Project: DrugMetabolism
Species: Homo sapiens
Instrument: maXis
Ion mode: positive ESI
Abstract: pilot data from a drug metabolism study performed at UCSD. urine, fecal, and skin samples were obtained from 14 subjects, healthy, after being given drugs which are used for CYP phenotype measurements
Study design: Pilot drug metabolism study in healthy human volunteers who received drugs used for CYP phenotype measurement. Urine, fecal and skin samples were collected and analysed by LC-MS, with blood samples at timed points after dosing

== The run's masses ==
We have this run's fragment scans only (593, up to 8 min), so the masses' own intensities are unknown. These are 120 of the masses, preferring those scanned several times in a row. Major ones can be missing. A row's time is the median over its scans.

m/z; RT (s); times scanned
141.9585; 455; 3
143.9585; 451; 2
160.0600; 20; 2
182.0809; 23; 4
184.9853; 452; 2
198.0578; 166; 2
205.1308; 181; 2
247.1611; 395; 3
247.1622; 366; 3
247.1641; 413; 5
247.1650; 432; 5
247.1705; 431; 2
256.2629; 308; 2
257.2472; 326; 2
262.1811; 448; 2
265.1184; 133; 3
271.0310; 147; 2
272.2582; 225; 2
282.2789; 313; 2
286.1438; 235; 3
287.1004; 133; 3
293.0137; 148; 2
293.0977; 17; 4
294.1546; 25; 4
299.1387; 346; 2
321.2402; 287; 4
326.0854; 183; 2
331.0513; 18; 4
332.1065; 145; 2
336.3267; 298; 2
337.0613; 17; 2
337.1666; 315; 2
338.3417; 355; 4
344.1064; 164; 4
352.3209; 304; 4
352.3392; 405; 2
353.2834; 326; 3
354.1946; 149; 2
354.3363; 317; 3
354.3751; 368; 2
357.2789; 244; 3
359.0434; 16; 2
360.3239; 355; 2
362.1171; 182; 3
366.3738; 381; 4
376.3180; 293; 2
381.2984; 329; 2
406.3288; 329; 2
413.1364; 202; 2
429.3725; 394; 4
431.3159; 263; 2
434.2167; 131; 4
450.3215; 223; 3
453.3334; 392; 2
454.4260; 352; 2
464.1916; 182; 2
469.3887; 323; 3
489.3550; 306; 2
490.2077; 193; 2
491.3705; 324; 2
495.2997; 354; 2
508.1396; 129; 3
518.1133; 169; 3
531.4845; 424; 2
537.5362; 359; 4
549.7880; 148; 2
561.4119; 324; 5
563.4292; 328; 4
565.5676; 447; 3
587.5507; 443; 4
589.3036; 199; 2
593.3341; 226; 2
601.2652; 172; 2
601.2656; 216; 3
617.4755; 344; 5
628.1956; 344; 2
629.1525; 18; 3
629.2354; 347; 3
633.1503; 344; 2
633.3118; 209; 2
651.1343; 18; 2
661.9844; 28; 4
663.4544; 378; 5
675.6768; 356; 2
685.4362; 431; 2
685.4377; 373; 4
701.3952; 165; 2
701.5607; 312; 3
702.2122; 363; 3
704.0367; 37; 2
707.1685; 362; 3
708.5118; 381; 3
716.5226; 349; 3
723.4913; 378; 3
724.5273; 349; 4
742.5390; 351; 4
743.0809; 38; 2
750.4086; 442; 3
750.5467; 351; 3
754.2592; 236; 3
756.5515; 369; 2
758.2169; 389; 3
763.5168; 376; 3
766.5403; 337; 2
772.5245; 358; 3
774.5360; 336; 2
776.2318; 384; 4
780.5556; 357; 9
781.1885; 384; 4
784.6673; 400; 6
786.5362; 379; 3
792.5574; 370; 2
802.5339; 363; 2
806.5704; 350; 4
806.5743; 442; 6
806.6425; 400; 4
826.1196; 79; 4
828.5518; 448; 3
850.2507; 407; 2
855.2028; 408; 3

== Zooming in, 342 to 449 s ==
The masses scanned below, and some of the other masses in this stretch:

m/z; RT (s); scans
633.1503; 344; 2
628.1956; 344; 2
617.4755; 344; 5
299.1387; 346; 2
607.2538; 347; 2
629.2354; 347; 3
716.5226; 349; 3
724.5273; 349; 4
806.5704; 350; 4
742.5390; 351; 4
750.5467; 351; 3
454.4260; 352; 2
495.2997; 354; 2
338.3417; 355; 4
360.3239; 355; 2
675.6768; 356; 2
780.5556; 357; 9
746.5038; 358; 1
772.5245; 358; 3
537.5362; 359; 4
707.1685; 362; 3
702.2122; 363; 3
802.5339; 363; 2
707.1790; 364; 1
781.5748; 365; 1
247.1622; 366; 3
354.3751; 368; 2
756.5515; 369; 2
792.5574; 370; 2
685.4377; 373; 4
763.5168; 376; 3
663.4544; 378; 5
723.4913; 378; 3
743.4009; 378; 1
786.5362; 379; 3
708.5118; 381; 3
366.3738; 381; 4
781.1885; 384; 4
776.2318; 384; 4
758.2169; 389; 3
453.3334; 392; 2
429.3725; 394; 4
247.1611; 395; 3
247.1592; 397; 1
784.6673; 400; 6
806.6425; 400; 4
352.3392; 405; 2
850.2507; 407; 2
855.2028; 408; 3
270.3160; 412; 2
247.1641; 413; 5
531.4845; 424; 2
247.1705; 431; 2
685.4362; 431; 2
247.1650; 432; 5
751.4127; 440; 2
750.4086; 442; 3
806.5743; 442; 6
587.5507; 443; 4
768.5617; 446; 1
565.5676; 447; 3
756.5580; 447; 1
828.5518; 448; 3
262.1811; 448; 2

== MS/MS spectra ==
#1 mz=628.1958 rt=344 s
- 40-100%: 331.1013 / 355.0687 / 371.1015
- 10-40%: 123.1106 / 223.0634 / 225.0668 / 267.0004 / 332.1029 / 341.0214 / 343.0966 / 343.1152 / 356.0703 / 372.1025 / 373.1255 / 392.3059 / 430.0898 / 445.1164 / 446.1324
Reads as siloxane background ion. This scan alone may not settle the call. Estimated probability 0.93.

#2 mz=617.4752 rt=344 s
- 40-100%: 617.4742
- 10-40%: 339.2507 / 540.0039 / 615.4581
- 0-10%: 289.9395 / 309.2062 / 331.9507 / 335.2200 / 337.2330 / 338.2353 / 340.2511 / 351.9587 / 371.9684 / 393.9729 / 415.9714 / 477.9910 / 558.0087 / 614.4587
Ion formula probably C36H66NaO6+. This scan alone may not settle the call.

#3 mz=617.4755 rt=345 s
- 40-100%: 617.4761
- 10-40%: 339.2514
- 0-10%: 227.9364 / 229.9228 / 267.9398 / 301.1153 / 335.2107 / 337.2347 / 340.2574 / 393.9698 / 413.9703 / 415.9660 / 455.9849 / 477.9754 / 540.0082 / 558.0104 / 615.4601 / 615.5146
Ion formula probably C36H66NaO6+. This scan alone may not settle the call.

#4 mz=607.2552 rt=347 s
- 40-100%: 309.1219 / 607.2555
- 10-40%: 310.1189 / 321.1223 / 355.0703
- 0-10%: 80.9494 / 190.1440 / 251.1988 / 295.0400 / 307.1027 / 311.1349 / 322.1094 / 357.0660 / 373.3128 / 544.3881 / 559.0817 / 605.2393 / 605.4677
Ion formula probably C35H35N4O6+. Estimated probability 0.68.
Assigned peaks:
- 190.1440 C9H20NO3+
- 307.1027 C13H15N4O5+
- 309.1219 C18H17N2O3+
- 321.1223 C19H17N2O3+
- 607.2555 precursor

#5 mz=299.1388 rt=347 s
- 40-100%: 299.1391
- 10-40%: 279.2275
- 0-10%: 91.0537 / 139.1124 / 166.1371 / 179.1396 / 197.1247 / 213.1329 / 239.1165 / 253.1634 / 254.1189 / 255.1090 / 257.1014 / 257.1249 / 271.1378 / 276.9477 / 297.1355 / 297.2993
Ion formula probably C17H19N2O3+. This scan alone may not settle the call.

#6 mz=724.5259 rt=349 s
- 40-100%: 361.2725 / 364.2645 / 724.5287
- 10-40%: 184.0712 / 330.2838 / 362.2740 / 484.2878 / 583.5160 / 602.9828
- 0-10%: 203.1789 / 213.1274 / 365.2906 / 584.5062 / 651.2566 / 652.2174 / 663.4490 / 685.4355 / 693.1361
Composition C41H75NO7P+; not identified further. Estimated probability 0.97.
Assigned peaks:
- 184.0712 C5H15NO4P+
- 203.1789 C15H23+
- 213.1274 C15H17O+
- 361.2725 C23H37O3+
- 583.5160 C36H72O3P+
- 724.5287 precursor

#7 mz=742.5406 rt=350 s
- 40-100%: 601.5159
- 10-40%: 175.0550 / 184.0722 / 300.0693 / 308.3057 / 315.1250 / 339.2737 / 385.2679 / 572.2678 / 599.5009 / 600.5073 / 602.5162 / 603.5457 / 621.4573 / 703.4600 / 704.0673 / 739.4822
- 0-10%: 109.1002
Ion formula probably C41H77NO8P+. Estimated probability 0.75. Class: Glycerophospholipids.
Assigned peaks:
- 109.1002 C8H13+
- 184.0722 C5H15NO4P+
- 599.5009 C39H67O4+
- 600.5073 C35H71NO4P+
- 601.5159 C39H69O4+

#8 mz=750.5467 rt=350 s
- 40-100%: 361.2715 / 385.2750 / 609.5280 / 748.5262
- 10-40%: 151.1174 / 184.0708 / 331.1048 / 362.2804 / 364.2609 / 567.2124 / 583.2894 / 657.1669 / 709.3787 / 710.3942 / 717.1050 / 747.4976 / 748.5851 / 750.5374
Ion formula probably C43H77NO7P+.

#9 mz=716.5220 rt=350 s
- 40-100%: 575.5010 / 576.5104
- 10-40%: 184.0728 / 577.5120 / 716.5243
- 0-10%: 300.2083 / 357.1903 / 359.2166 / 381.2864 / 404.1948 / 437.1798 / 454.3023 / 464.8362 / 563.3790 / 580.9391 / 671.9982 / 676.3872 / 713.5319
Composition C39H75NO8P+; not identified further. Estimated probability 0.99. Class: Glycerophospholipids.
Assigned peaks:
- 184.0728 C5H15NO4P+
- 575.5010 C37H67O4+
- 576.5104 C33H71NO4P+
- 716.5243 precursor

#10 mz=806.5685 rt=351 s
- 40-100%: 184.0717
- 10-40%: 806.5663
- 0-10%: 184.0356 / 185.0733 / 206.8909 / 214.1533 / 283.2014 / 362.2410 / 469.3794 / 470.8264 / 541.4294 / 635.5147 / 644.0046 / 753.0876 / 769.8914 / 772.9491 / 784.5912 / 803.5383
Fragments are those of a phosphatidylcholine. Mass fits PC 38:6, C46H80NO8P, as [M+H]+.
Assigned peaks:
- 184.0356 C4H11NO5P+
- 184.0717 C5H15NO4P+
- 362.2410 C18H37NO4P+
- 469.3794 C28H54O3P+
- 806.5663 precursor

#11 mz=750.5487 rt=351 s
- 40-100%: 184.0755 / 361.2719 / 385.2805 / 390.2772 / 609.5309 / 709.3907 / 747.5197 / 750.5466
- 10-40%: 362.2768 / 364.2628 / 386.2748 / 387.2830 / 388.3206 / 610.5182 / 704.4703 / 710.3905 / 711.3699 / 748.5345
Ion formula probably C43H77NO7P+. Estimated probability 0.58. Class: Glycerophospholipids.
Assigned peaks:
- 184.0755 C12H10NO+
- 361.2719 C23H37O3+
- 388.3206 C25H42NO2+
- 609.5309 C38H74O3P+
- 750.5466 precursor

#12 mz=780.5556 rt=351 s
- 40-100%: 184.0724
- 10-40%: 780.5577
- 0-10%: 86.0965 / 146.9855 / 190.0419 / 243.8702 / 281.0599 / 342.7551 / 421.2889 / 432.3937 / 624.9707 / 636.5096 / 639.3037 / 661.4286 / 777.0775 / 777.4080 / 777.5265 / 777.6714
Likely the lipid PC 36:5 (C44H78NO8P, [M+H]+). Estimated probability 0.75.
Assigned peaks:
- 86.0965 C5H12N+
- 184.0724 C5H15NO4P+
- 636.5096 C38H71NO4P+
- 780.5577 precursor

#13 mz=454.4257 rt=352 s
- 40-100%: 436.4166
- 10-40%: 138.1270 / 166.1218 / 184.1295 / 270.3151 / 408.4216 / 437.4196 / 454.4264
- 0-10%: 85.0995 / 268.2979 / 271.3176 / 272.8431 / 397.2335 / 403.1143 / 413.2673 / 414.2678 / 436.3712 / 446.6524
[M+H]+ of C28H55NO3; a weak lead is 10-(octadecylamino)-10-oxodecanoic acid, CCCCCCCCCCCCCCCCCCNC(=O)CCCCCCCCC(=O)O or something close to it. Estimated probability 0.64. Class: Fatty Acyls.
Assigned peaks:
- 85.0995 C6H13+
- 138.1270 C9H16N+
- 166.1218 C10H16NO+
- 268.2979 C18H38N+
- 270.3151 C18H40N+
- 408.4216 C27H54NO+ (loss of CH2O2)
- 436.4166 C28H54NO2+ (loss of H2O)
- 454.4264 precursor

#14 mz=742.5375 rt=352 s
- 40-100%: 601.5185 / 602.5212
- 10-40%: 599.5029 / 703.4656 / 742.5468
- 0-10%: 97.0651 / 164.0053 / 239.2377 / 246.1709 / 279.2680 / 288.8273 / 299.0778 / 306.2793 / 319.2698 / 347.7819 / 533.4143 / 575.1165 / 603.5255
Level 3: PE 36:3 | C41H76NO8P | [M+H]+. Sum composition; the individual chains are not resolved.
Assigned peaks:
- 97.0651 C6H9O+
- 239.2377 C16H31O+
- 246.1709 C12H24NO4+
- 279.2680 C19H35O+
- 306.2793 C20H36NO+
- 599.5029 C39H67O4+
- 601.5185 C39H69O4+

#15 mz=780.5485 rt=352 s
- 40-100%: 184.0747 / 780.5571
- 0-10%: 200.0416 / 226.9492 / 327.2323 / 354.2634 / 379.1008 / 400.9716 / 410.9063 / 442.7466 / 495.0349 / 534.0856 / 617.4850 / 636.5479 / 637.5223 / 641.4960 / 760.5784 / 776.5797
phosphatidylcholine; PC 36:5; C44H78NO8P; [M+H]+. Sum composition; the individual chains are not resolved.
Assigned peaks:
- 184.0747 C12H10NO+
- 327.2323 C22H31O2+
- 354.2634 C20H36NO4+
- 780.5571 precursor

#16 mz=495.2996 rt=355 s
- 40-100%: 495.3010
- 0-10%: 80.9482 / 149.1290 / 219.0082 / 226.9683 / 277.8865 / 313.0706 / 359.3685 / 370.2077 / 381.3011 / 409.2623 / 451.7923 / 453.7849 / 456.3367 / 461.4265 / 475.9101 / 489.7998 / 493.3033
Composition C29H45NaO3P+; not identified further. Another ion of the same compound would help confirm this.

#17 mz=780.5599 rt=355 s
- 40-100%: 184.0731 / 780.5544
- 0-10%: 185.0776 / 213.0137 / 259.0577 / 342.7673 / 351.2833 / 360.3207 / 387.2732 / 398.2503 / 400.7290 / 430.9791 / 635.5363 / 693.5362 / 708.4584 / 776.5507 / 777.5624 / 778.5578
Ion formula probably C44H79NO8P+. Estimated probability 0.58. Class: Glycerophospholipids.

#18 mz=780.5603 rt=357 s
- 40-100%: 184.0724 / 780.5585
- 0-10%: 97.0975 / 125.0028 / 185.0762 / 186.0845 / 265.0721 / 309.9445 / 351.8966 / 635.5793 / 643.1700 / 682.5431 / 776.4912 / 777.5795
Ion C44H79NO8P+, likely [M+H]+ of C44H78NO8P; structure open. Estimated probability 0.75.
Assigned peaks:
- 184.0724 C5H15NO4P+
- 780.5585 precursor

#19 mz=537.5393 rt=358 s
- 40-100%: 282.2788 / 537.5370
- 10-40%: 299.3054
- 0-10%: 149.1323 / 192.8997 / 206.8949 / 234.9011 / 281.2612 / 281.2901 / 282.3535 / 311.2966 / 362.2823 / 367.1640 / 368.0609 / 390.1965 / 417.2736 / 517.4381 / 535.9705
[M+H]+ of C34H68N2O2; a weak lead is N-[2-(hexadecanoylamino)ethyl]hexadecanamide, CCCCCCCCCCCCCCCC(=O)NCCNC(=O)CCCCCCCCCCCCCCC or something close to it. Estimated probability 0.62. Class: Fatty Acyls. This scan alone may not settle the call.
Assigned peaks:
- 149.1323 C11H17+
- 282.2788 C18H36NO+
- 299.3054 C18H39N2O+
- 537.5370 precursor

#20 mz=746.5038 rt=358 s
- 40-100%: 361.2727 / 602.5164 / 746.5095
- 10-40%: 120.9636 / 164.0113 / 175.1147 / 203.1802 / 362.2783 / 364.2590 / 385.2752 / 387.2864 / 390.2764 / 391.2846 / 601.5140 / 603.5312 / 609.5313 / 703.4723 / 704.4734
Tentatively the lipid PE O-36:5 (C41H74NO7P, [M+Na]+). Another ion of the same compound would help confirm this. Estimated probability 0.56.
Assigned peaks:
- 203.1802 C15H23+
- 391.2846 C24H39O4+
- 609.5313 C38H74O3P+
- 746.5095 precursor

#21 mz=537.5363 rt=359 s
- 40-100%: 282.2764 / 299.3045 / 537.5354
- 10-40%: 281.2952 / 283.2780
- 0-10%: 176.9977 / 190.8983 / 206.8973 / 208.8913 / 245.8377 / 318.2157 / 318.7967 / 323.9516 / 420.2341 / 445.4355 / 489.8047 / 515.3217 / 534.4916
Ion formula probably C34H69N2O2+. Estimated probability 0.56.
Ranked candidates for C34H68N2O2 [M+H]+:
- N-[2-(hexadecanoylamino)ethyl]hexadecanamide, CCCCCCCCCCCCCCCC(=O)NCCNC(=O)CCCCCCCCCCCCCCC, p=38%
- not listed, p=62%
Assigned peaks:
- 281.2952 C18H37N2+
- 282.2764 C18H36NO+
- 299.3045 C18H39N2O+
- 445.4355 C31H57O+
- 537.5354 precursor

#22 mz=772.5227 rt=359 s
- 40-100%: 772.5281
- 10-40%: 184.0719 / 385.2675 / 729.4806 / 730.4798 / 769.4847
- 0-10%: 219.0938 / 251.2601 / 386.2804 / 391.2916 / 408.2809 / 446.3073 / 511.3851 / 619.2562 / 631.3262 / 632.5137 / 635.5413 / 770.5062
Ion formula probably C43H76NNaO7P+. Another ion of the same compound would help confirm this. Estimated probability 0.86.
Assigned peaks:
- 729.4806 C41H71NaO7P+ (loss of C2H5N)
- 730.4798 C40H70NNaO7P+ (loss of C3H6)
- 772.5281 precursor

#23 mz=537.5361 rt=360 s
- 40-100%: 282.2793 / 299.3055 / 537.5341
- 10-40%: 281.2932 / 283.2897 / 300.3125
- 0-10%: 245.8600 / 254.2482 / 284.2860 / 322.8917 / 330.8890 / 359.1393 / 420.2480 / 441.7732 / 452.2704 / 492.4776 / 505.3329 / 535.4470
[M+H]+ of C34H68N2O2; a weak lead is N-[2-(hexadecanoylamino)ethyl]hexadecanamide, CCCCCCCCCCCCCCCC(=O)NCCNC(=O)CCCCCCCCCCCCCCC or something close to it. Estimated probability 0.63.
Assigned peaks:
- 281.2932 C18H37N2+
- 282.2793 C18H36NO+
- 299.3055 C18H39N2O+
- 537.5341 precursor

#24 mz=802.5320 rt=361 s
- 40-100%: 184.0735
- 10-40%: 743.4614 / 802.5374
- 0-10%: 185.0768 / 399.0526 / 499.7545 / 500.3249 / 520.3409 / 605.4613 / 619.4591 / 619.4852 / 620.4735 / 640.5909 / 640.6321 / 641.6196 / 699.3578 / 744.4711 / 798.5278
Ion formula probably C44H78NNaO8P+. This scan alone may not settle the call. Estimated probability 0.80.
Assigned peaks:
- 743.4614 C41H69NaO8P+ (loss of C3H9N)
- 802.5374 precursor

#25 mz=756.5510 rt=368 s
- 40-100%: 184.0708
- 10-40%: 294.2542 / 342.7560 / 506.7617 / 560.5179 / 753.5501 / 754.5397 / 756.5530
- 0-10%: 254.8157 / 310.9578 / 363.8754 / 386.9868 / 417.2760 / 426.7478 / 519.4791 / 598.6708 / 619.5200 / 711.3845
Lipid: PC 34:3 (C42H78NO8P, [M+H]+). Sum composition; the individual chains are not resolved.
Assigned peaks:
- 184.0708 C5H15NO4P+
- 417.2760 C22H42O5P+
- 519.4791 C34H63O3+
- 619.5200 C39H72O3P+
- 756.5530 precursor

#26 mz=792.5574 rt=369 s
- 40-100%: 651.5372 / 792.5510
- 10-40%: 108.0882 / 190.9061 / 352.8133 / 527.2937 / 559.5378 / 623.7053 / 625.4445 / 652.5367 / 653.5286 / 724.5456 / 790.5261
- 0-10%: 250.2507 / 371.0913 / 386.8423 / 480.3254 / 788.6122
[M+H]+ of PE 40:6, C45H78NO8P (rule-based lipid annotation).
Assigned peaks:
- 250.2507 C17H32N+
- 651.5372 C43H71O4+
- 652.5367 C39H75NO4P+
- 792.5510 precursor

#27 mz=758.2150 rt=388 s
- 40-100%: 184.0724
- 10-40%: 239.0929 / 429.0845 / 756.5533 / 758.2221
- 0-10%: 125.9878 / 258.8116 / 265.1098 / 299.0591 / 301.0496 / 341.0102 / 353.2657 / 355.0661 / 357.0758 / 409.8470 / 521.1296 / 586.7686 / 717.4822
Reads as siloxane background ion. This scan alone may not settle the call. Estimated probability 0.84.

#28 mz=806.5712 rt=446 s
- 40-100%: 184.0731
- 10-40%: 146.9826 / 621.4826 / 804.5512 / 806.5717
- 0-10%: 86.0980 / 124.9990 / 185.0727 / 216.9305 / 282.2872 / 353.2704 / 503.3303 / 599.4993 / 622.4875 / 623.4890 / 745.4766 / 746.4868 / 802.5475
Ion C46H81NO8P+, likely [M+H]+ of C46H80NO8P; structure open. Estimated probability 0.92. Class: Glycerophospholipids.
Assigned peaks:
- 124.9990 C2H6O4P+
- 146.9826 C4H4O4P+
- 806.5717 precursor

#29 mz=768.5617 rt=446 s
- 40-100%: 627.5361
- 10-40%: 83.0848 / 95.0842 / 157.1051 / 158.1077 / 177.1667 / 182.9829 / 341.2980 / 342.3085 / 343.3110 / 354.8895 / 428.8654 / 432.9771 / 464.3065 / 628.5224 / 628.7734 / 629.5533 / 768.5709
Ion formula probably C43H78NO10+. Estimated probability 0.57.
Assigned peaks:
- 83.0848 C6H11+
- 95.0842 C7H11+
- 627.5361 C41H71O4+
- 628.5224 C40H70NO4+
- 629.5533 C41H73O4+

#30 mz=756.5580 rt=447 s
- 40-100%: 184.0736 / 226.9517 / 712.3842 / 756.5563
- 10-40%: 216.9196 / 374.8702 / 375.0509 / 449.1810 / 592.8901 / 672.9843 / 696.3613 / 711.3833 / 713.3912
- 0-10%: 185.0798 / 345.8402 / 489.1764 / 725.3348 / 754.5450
Ion formula probably C42H79NO8P+. Some main peaks are unassigned, so the spectrum may be mixed.

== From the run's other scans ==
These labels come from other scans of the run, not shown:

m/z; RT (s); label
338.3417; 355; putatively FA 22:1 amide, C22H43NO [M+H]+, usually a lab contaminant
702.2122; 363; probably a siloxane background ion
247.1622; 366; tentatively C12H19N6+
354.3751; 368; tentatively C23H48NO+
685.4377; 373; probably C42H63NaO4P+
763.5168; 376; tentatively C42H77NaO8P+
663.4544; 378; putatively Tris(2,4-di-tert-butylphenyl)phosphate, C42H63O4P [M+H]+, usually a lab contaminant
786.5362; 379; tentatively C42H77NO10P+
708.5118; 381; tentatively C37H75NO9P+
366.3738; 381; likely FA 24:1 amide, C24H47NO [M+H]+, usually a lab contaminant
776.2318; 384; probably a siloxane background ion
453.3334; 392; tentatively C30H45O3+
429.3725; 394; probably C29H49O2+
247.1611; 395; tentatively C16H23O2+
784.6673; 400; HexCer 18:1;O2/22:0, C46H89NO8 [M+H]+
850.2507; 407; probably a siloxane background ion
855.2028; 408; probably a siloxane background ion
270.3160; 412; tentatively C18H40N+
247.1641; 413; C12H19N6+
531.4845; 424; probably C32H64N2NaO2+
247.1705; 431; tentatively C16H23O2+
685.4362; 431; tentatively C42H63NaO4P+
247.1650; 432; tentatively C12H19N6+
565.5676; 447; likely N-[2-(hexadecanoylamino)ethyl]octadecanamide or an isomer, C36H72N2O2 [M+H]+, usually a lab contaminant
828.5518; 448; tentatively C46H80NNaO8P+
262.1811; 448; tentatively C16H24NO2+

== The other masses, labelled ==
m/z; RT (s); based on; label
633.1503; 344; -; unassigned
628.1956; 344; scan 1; probably a siloxane background ion
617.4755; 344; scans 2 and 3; tentatively C36H66NaO6+
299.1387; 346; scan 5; tentatively C17H19N2O3+
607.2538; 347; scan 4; tentatively C35H35N4O6+
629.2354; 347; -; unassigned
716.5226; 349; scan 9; C39H75NO8P+
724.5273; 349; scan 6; C41H75NO7P+
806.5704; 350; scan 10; PC 38:6, C46H80NO8P [M+H]+
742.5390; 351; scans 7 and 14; PE 36:3, C41H76NO8P [M+H]+
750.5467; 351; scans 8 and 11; tentatively C43H77NO7P+
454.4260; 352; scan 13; tentatively 10-(octadecylamino)-10-oxodecanoic acid or an isomer, C28H55NO3 [M+H]+, usually a lab contaminant
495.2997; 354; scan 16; probably C29H45NaO3P+
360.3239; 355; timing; probably [M+Na]+ of the molecule that gives 338.3417 (putatively FA 22:1 amide), usually a lab contaminant
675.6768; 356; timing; probably [2M+H]+ of the molecule that gives 338.3417 (putatively FA 22:1 amide), usually a lab contaminant
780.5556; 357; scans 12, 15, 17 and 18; likely PC 36:5, C44H78NO8P [M+H]+
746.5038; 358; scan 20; tentatively PE O-36:5, C41H74NO7P [M+Na]+
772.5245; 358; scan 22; tentatively C43H76NNaO7P+
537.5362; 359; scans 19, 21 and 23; tentatively N-[2-(hexadecanoylamino)ethyl]hexadecanamide or an isomer, C34H68N2O2 [M+H]+, usually a lab contaminant
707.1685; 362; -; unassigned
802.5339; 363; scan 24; tentatively C44H78NNaO8P+
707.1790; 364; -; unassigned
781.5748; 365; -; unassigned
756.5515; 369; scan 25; PC 34:3, C42H78NO8P [M+H]+
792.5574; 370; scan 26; PE 40:6, C45H78NO8P [M+H]+
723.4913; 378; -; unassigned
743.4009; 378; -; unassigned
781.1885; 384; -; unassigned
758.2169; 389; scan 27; probably a siloxane background ion
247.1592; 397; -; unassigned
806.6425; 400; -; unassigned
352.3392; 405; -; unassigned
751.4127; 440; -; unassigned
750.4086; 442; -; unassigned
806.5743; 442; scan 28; probably C46H80NO8P [M+H]+
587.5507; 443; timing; probably [M+Na]+ of the molecule that gives 565.5676 (likely N-[2-(hexadecanoylamino)ethyl]octadecanamide or an isomer), usually a lab contaminant
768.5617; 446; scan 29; tentatively C43H78NO10+
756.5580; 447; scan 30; tentatively C42H79NO8P+ (the spectrum may be mixed)

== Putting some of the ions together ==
- At 355 s, 3 masses probably come from one molecule, putatively FA 22:1 amide (C22H43NO), usually a lab contaminant: 338.3417 [M+H]+, 360.3239 [M+Na]+ and 675.6768 [2M+H]+.
- At 447 s, 2 masses probably come from one molecule, likely N-[2-(hexadecanoylamino)ethyl]octadecanamide or an isomer (C36H72N2O2), usually a lab contaminant: 565.5676 [M+H]+ and 587.5507 [M+Na]+.